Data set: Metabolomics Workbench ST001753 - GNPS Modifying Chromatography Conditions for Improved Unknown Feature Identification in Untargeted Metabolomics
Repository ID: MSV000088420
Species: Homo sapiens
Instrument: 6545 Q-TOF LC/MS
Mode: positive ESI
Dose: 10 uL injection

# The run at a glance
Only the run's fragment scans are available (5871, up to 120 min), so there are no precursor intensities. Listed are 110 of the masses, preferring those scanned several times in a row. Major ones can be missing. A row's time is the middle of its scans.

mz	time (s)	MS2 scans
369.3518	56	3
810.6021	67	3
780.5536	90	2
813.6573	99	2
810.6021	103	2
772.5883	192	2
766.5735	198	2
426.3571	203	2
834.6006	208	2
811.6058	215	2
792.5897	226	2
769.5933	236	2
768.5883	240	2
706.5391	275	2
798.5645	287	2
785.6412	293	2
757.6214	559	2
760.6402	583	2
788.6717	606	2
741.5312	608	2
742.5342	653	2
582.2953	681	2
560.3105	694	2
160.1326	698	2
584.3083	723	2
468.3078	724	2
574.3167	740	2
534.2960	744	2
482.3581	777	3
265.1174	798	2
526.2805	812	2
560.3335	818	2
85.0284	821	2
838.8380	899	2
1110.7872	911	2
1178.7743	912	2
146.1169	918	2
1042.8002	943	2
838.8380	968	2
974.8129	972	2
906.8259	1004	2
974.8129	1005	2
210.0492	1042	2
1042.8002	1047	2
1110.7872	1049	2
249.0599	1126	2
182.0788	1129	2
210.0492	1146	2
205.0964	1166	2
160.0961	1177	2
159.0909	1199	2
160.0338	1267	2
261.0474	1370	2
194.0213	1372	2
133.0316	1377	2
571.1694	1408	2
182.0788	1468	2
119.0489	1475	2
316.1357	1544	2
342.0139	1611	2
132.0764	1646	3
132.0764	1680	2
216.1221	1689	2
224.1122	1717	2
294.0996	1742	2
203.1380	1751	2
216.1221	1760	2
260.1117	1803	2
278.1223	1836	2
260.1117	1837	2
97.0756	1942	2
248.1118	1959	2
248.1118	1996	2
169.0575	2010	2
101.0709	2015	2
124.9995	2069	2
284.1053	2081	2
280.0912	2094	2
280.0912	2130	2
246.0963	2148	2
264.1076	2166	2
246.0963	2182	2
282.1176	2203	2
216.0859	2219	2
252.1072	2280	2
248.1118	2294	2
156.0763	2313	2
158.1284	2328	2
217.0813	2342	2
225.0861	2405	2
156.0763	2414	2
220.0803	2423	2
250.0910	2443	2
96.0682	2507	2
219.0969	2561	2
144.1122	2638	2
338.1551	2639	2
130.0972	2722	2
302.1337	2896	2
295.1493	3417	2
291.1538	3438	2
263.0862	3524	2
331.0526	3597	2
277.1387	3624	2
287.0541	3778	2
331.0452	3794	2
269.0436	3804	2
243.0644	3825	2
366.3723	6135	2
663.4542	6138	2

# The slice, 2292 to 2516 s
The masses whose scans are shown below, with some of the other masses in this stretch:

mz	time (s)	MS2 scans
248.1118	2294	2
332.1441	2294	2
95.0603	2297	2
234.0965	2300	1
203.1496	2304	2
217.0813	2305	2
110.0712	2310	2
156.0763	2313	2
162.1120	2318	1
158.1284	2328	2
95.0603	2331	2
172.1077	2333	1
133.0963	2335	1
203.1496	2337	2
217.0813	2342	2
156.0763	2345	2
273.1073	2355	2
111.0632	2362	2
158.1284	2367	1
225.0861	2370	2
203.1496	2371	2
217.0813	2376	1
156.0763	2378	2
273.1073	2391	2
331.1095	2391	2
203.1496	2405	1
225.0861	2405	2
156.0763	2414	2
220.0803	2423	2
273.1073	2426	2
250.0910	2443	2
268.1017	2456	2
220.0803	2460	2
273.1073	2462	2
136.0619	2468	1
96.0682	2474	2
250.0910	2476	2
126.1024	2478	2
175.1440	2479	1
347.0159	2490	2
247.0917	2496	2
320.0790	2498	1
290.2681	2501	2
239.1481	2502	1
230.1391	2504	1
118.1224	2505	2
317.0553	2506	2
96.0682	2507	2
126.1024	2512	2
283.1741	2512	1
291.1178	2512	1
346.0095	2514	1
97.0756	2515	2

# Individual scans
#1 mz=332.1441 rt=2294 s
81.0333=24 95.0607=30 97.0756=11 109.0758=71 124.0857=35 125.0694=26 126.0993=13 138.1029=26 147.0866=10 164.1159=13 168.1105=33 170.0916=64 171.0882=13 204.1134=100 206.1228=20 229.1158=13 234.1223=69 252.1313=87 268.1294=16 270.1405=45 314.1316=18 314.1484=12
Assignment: C13H22N3O7+; most likely C13H21N3O7 as [M+H]+. No structure assigned.
Peak formulas, by exact mass: 268.1294 C12H18N3O4+ (CH2O2 + H2O lost) | 234.1223 C12H16N3O2+ | 204.1134 C11H14N3O+ | 170.0916 C7H12N3O2+ (C6H10O5 lost) | 138.1029 C7H12N3+ (C6H10O7 lost) | 124.0857 C6H10N3+ | 109.0758 C6H9N2+ | 97.0756 C5H9N2+ | 95.0607 C5H7N2+ | 81.0333 C5H5O+
Ranked candidates for C13H21N3O7 [M+H]+: 0.08 Cn1cnc(CC(NCC(=O)C(O)C(O)C(O)CO)C(=O)O)c1 (in silico) | 0.04 Cn1cnc(CC(NCC2(O)OC(CO)C(O)C2O)C(=O)O)c1 (in silico) | 0.88 none of these

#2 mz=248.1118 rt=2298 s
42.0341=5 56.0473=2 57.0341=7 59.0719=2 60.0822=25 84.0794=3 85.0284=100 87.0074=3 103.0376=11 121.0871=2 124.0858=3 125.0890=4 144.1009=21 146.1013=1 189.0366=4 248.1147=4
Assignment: acylcarnitine; CAR 3:1;O2; C10H17NO6; [M+H]+.
Peak formulas, by exact mass: 248.1147 C10H18NO6+ precursor | 144.1009 C7H14NO2+ (C3H4O4 lost) | 85.0284 C4H5O2+ (C6H13NO4 lost) | 57.0341 C3H5O+ (C7H13NO5 lost) | 42.0341 C2H4N+

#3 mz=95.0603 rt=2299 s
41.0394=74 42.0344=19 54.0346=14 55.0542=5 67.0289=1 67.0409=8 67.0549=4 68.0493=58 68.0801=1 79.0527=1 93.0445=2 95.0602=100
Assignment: C5H7N2+; most likely C5H6N2 as [M+H]+. No structure assigned.
Peak formulas, by exact mass: 95.0602 C5H7N2+ precursor | 68.0493 C4H6N+ (HCN lost) | 55.0542 C4H7+ (CN2 lost) | 54.0346 C3H4N+ (C2H3N lost) | 42.0344 C2H4N+ (C3H3N lost) | 41.0394 C3H5+ (C2H2N2 lost)

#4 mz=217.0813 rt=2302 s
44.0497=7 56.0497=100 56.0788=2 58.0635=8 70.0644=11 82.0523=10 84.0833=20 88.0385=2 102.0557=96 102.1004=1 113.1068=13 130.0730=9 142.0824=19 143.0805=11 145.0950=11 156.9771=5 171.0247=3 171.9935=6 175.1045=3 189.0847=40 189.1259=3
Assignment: C8H13N2O5+; most likely C8H12N2O5 as [M+H]+. No structure assigned. Class: Carboxylic acids and derivatives.
Peak formulas, by exact mass: 143.0805 C6H11N2O2+ (C2H2O3 lost) | 102.0557 C4H8NO2+ (C4H5NO3 lost) | 70.0644 C4H8N+ (C4H5NO5 lost) | 56.0497 C3H6N+ (C5H7NO5 lost) | 44.0497 C2H6N+ (C6H7NO5 lost)
Ranked candidates: 0.39 2-[4-(carboxymethyl)-3-oxopiperazin-1-yl]acetic acid, O=C(O)CN1CCN(CC(=O)O)C(=O)C1 as [M+H]+ | 0.10 Ethylenediaminetriacetic acid, O=C(O)CNCCN(CC(=O)O)CC(=O)O as [M+H-H2O]+ | 0.51 none of these

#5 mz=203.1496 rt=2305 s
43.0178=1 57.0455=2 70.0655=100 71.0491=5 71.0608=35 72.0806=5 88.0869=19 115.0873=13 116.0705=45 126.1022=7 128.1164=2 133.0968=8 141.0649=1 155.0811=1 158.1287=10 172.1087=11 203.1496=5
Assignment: Symmetric dimethylarginine, C8H18N4O2, [M+H]+, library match (level 2). SMILES O=C(O)C(N)CCCNC(=NC)NC. Class: Organic acids and derivatives > Carboxylic acids and derivatives.
Peak formulas, by exact mass: 203.1496 C8H19N4O2+ precursor | 172.1087 C7H14N3O2+ (CH5N lost) | 158.1287 C7H16N3O+ (CH3NO lost) | 133.0968 C5H13N2O2+ from *NCCCC(N)C(=O)O | 126.1022 C6H12N3+ (C2H7NO2 lost) | 116.0705 C5H10NO2+ from *CCCC(N)C(=O)O | 115.0873 C5H11N2O+ (C3H8N2O lost) | 88.0869 C3H10N3+ (C5H9NO2 lost) | 72.0806 C4H10N+ (C4H9N3O2 lost) | 71.0608 C3H7N2+ (C5H12N2O2 lost) | 70.0655 C4H8N+ (C4H11N3O2 lost) | 57.0455 C2H5N2+ (C6H14N2O2 lost)

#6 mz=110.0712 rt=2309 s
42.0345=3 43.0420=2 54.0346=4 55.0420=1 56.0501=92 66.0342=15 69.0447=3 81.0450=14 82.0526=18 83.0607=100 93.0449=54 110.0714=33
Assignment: The ion is C5H8N3+. Possibly formed in the source.
Peak formulas, by exact mass: 110.0714 C5H8N3+ precursor | 93.0449 C5H5N2+ (NH3 lost) | 83.0607 C4H7N2+ (HCN lost) | 81.0450 C4H5N2+ (CH3N lost) | 66.0342 C4H4N+ (CH4N2 lost) | 56.0501 C3H6N+ (C2H2N2 lost)

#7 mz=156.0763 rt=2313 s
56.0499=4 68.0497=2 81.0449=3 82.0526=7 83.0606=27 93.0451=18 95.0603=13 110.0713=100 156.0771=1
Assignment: histidine, C6H9N3O2, [M+H]+, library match (level 2). SMILES NC(Cc1cnc[nH]1)C(=O)O. Class: Organic acids and derivatives / Carboxylic acids and derivatives.
Peak formulas, by exact mass: 156.0771 C6H10N3O2+ precursor | 110.0713 C5H8N3+ histidine immonium | 95.0603 C5H7N2+ (CH3NO2 lost) | 93.0451 C5H5N2+ (CH5NO2 lost) | 83.0606 C4H7N2+ from *Cc1cnc[nH]1 | 81.0449 C4H5N2+ from *Cc1cnc[nH]1 | 68.0497 C4H6N+ (C2H4N2O2 lost) | 56.0499 C3H6N+ (C3H4N2O2 lost)

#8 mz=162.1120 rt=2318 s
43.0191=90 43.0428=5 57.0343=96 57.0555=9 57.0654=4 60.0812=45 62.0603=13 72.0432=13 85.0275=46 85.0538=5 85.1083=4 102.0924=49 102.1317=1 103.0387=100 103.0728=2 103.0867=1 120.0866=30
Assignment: Mass differences fit C3H9N to 103.0387. Small ions: 103.0387 C4H7O3+, 102.0924 C5H12NO+, 62.0603 C2H8NO+, 60.0812 C3H10N+, 57.0343 C3H5O+.

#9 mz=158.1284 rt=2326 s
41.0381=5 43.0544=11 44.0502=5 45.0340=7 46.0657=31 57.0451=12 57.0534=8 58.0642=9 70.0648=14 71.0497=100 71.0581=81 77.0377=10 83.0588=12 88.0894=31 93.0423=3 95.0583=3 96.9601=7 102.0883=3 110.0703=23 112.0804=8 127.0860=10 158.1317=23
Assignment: The ion is C7H16N3O+.
Peak formulas, by exact mass: 127.0860 C6H11N2O+ (CH5N lost) | 110.0703 C5H8N3+ | 77.0377 C6H5+ | 71.0497 C4H7O+ (C3H9N3 lost) | 70.0648 C4H8N+ (C3H8N2O lost) | 58.0642 C3H8N+ (C4H8N2O lost) | 57.0451 C2H5N2+ (C5H11NO lost) | 46.0657 C2H8N+ (C5H8N2O lost) | 45.0340 C2H5O+ (C5H11N3 lost) | 44.0502 C2H6N+ (C5H10N2O lost) | 43.0544 C3H7+ (C4H9N3O lost) | 41.0381 C3H5+ (C4H11N3O lost)

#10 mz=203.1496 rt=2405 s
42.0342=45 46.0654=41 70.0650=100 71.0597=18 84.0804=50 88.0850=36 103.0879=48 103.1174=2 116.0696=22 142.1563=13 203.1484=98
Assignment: Small ions: 116.0696 C5H10NO2+, 84.0804 C5H10N+, 71.0597 C3H7N2+, 70.0650 C4H8N+, 46.0654 C2H8N+, 42.0342 C2H4N+.

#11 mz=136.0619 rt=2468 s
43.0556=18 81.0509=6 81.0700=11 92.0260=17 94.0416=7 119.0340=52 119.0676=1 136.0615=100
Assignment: Best ion formula, uncertain: C5H6N5+. This spectrum alone may not be enough to confirm it.

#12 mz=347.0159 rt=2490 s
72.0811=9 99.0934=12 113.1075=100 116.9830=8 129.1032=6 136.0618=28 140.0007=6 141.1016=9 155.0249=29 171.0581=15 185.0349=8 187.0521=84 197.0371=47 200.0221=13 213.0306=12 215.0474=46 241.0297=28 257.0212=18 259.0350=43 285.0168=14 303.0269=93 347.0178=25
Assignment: Mass differences fit CO2 to 303.0269. Small ions: 129.1032 C6H13N2O+, 113.1075 C6H13N2+, 72.0811 C4H10N+. Candidate ion formulas, none certain: C9H14N2NaO7P2+, score 0.10.

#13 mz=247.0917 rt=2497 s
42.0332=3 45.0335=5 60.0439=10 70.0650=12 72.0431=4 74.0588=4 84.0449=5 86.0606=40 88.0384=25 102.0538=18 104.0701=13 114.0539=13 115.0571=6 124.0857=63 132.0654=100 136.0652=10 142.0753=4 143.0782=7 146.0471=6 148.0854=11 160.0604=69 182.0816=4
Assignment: C9H15N2O6+; most likely C9H14N2O6 as [M+H]+. No structure assigned. Class: Carboxylic acids and derivatives.
Peak formulas, by exact mass: 160.0604 C6H10NO4+ (C3H5NO2 lost) | 132.0654 C5H10NO3+ (C4H5NO3 lost) | 114.0539 C5H8NO2+ (C4H7NO4 lost) | 104.0701 C4H10NO2+ (C5H5NO4 lost) | 102.0538 C4H8NO2+ (C5H7NO4 lost) | 88.0384 C3H6NO2+ (C6H9NO4 lost) | 86.0606 C4H8NO+ (C5H7NO5 lost) | 84.0449 C4H6NO+ (C5H9NO5 lost) | 70.0650 C4H8N+ (C5H7NO6 lost) | 60.0439 C2H6NO+ (C7H9NO5 lost) | 45.0335 C2H5O+
Ranked candidates: 0.17 O=C(O)CN(CO)CCN(CC(=O)O)CC(=O)O as [M+H-H2O]+ | 0.11 O=C(O)CN(CCN1COC(=O)C1)CC(=O)O as [M+H]+ (in silico) | 0.04 C=[N+](CCN(CC(=O)O)CC(=O)O)CC(=O)O as [M]+ | 0.68 none of these

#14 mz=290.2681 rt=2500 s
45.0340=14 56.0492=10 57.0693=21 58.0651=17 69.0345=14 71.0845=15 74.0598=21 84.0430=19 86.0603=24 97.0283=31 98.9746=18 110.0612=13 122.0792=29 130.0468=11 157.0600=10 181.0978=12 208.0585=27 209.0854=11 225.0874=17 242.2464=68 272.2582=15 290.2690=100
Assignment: Best ion formula, uncertain: C16H36NO3+.

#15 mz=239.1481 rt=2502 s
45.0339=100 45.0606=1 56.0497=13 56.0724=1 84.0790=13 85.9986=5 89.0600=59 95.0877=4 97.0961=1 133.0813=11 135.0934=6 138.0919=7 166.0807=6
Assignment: Small ions: 89.0600 C4H9O2+, 56.0497 C3H6N+, 45.0339 C2H5O+.

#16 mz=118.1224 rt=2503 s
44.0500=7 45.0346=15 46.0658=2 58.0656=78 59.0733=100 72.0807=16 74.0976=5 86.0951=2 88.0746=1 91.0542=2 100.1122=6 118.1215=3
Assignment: Likely N,N-Diethylethanolamine, CCN(CC)CCO (C6H15NO, [M+H]+). Class: Organonitrogen compounds.
Peak formulas, by exact mass: 118.1215 C6H16NO+ precursor | 100.1122 C6H14N+ (H2O lost) | 72.0807 C4H10N+ (C2H6O lost) | 58.0656 C3H8N+ (C3H8O lost) | 44.0500 C2H6N+ (C4H10O lost)
Ranked candidates for C6H15NO [M+H]+: 0.80 N,N-Diethylethanolamine, CCN(CC)CCO | 0.20 none of these

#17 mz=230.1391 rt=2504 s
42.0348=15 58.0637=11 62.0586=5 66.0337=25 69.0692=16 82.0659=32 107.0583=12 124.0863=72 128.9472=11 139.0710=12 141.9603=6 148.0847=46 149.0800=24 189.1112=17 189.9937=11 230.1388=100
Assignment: The ion is C12H16N5+. Class: Diazines. This scan alone may not settle the call.
Peak formulas, by exact mass: 230.1388 C12H16N5+ precursor | 124.0863 C6H10N3+ (C6H6N2 lost) | 82.0659 C5H8N+ (C7H8N4 lost) | 69.0692 C5H9+ (C7H7N5 lost) | 66.0337 C4H4N+ (C8H12N4 lost) | 42.0348 C2H4N+ (C10H12N4 lost)

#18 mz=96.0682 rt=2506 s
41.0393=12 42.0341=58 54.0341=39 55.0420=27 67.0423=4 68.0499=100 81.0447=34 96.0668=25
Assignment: Small ions: 81.0447 C4H5N2+, 68.0499 C4H6N+, 54.0341 C3H4N+, 42.0341 C2H4N+, 41.0393 C3H5+.

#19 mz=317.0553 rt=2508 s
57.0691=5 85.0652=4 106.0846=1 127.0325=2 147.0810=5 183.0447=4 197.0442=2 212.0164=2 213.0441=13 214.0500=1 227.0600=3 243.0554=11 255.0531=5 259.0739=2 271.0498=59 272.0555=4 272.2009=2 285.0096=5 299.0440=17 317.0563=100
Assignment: Mass differences fit H2O to 299.0440, CH2O2 to 271.0498, C2H2O3 to 243.0554. Small ions: 85.0652 C5H9O+, 57.0691 C4H9+. Candidate ion formulas, none certain: C10H13N4O6S+, score 0.18.

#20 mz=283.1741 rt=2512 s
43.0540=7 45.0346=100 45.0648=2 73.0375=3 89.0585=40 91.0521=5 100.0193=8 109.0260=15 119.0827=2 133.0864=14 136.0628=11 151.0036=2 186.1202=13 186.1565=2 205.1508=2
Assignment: Likely Hexaethylene glycol, OCCOCCOCCOCCOCCOCCO (C12H26O7, [M+H]+). Class: Organooxygen compounds. This scan alone may not settle the call.
Peak formulas, by exact mass: 133.0864 C6H13O3+ from *CCOCCOCCO | 89.0585 C4H9O2+ from *CCOCCO | 45.0346 C2H5O+ | 43.0540 C3H7+
Ranked candidates for C12H26O7 [M+H]+: 0.81 Hexaethylene glycol, OCCOCCOCCOCCOCCOCCO | 0.19 none of these

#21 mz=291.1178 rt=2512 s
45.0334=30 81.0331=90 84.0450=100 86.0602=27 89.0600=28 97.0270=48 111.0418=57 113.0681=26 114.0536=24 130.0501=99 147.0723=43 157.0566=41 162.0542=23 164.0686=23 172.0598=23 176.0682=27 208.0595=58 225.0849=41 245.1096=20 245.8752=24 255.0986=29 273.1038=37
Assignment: Best ion formula, uncertain: C11H19N2O7+. Class: Carboxylic acids and derivatives.
Peak formulas, by exact mass: 255.0986 C11H15N2O5+ (2 H2O lost) | 208.0595 C10H10NO4+ | 172.0598 C7H10NO4+ (C4H9NO3 lost) | 162.0542 C9H8NO2+ | 130.0501 C5H8NO3+ (C6H11NO4 lost) | 89.0600 C4H9O2+ | 86.0602 C4H8NO+ | 84.0450 C4H6NO+ | 81.0331 C5H5O+ | 45.0334 C2H5O+

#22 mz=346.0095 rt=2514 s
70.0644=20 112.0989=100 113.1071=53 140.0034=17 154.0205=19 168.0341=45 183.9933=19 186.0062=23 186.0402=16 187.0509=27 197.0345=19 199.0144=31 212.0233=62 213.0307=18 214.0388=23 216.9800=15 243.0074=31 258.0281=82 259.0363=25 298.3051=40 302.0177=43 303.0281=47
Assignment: Small ions: 113.1071 C6H13N2+, 70.0644 C4H8N+.

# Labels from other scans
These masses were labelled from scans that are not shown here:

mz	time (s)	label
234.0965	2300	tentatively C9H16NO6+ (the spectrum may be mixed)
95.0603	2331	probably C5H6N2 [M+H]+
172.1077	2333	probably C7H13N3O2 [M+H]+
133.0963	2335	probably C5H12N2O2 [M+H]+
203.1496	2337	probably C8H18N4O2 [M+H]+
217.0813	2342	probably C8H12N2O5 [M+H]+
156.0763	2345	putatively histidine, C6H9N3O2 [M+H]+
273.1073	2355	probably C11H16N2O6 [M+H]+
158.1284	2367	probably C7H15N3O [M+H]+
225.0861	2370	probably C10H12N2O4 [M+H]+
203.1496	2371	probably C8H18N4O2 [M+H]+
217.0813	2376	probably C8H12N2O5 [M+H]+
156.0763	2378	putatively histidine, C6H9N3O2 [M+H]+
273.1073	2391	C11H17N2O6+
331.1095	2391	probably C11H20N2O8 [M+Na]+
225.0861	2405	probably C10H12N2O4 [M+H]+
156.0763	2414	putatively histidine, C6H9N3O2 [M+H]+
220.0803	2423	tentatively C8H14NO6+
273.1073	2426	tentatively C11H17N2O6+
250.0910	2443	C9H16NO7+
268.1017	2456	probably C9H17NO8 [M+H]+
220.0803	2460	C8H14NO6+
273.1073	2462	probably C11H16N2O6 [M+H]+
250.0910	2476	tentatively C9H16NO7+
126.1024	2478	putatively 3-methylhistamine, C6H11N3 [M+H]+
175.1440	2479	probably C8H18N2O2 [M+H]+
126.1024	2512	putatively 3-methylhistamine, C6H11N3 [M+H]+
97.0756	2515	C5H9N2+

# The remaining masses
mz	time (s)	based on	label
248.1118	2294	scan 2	CAR 3:1;O2, C10H17NO6 [M+H]+
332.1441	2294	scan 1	probably C13H21N3O7 [M+H]+
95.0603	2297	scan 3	probably C5H6N2 [M+H]+
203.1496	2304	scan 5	putatively Symmetric dimethylarginine, C8H18N4O2 [M+H]+
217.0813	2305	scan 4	probably C8H12N2O5 [M+H]+
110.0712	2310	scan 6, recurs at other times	C5H8N3+ (perhaps background, or a peak's tail)
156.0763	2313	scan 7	putatively histidine, C6H9N3O2 [M+H]+
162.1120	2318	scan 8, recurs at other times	unknown (perhaps background, or a peak's tail)
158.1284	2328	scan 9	C7H16N3O+
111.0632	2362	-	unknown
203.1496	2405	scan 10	unknown
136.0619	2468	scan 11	tentatively C5H6N5+
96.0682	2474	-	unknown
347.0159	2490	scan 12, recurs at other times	unknown (perhaps background, or a peak's tail)
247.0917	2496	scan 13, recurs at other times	probably C9H14N2O6 [M+H]+ (perhaps background, or a peak's tail)
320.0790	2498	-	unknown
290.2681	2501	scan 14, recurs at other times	tentatively C16H36NO3+ (perhaps background, or a peak's tail)
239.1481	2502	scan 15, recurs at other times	unknown (perhaps background, or a peak's tail)
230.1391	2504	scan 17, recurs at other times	probably C12H16N5+ (perhaps background, or a peak's tail)
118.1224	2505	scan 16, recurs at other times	likely N,N-Diethylethanolamine, C6H15NO [M+H]+, usually a lab contaminant (perhaps background, or a peak's tail)
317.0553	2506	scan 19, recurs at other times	unknown (perhaps background, or a peak's tail)
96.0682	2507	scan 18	unknown
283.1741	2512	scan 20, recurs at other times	likely Hexaethylene glycol, C12H26O7 [M+H]+, usually a lab contaminant (perhaps background, or a peak's tail)
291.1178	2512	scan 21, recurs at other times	tentatively C11H19N2O7+ (perhaps background, or a peak's tail)
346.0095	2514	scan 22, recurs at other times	unknown (perhaps background, or a peak's tail)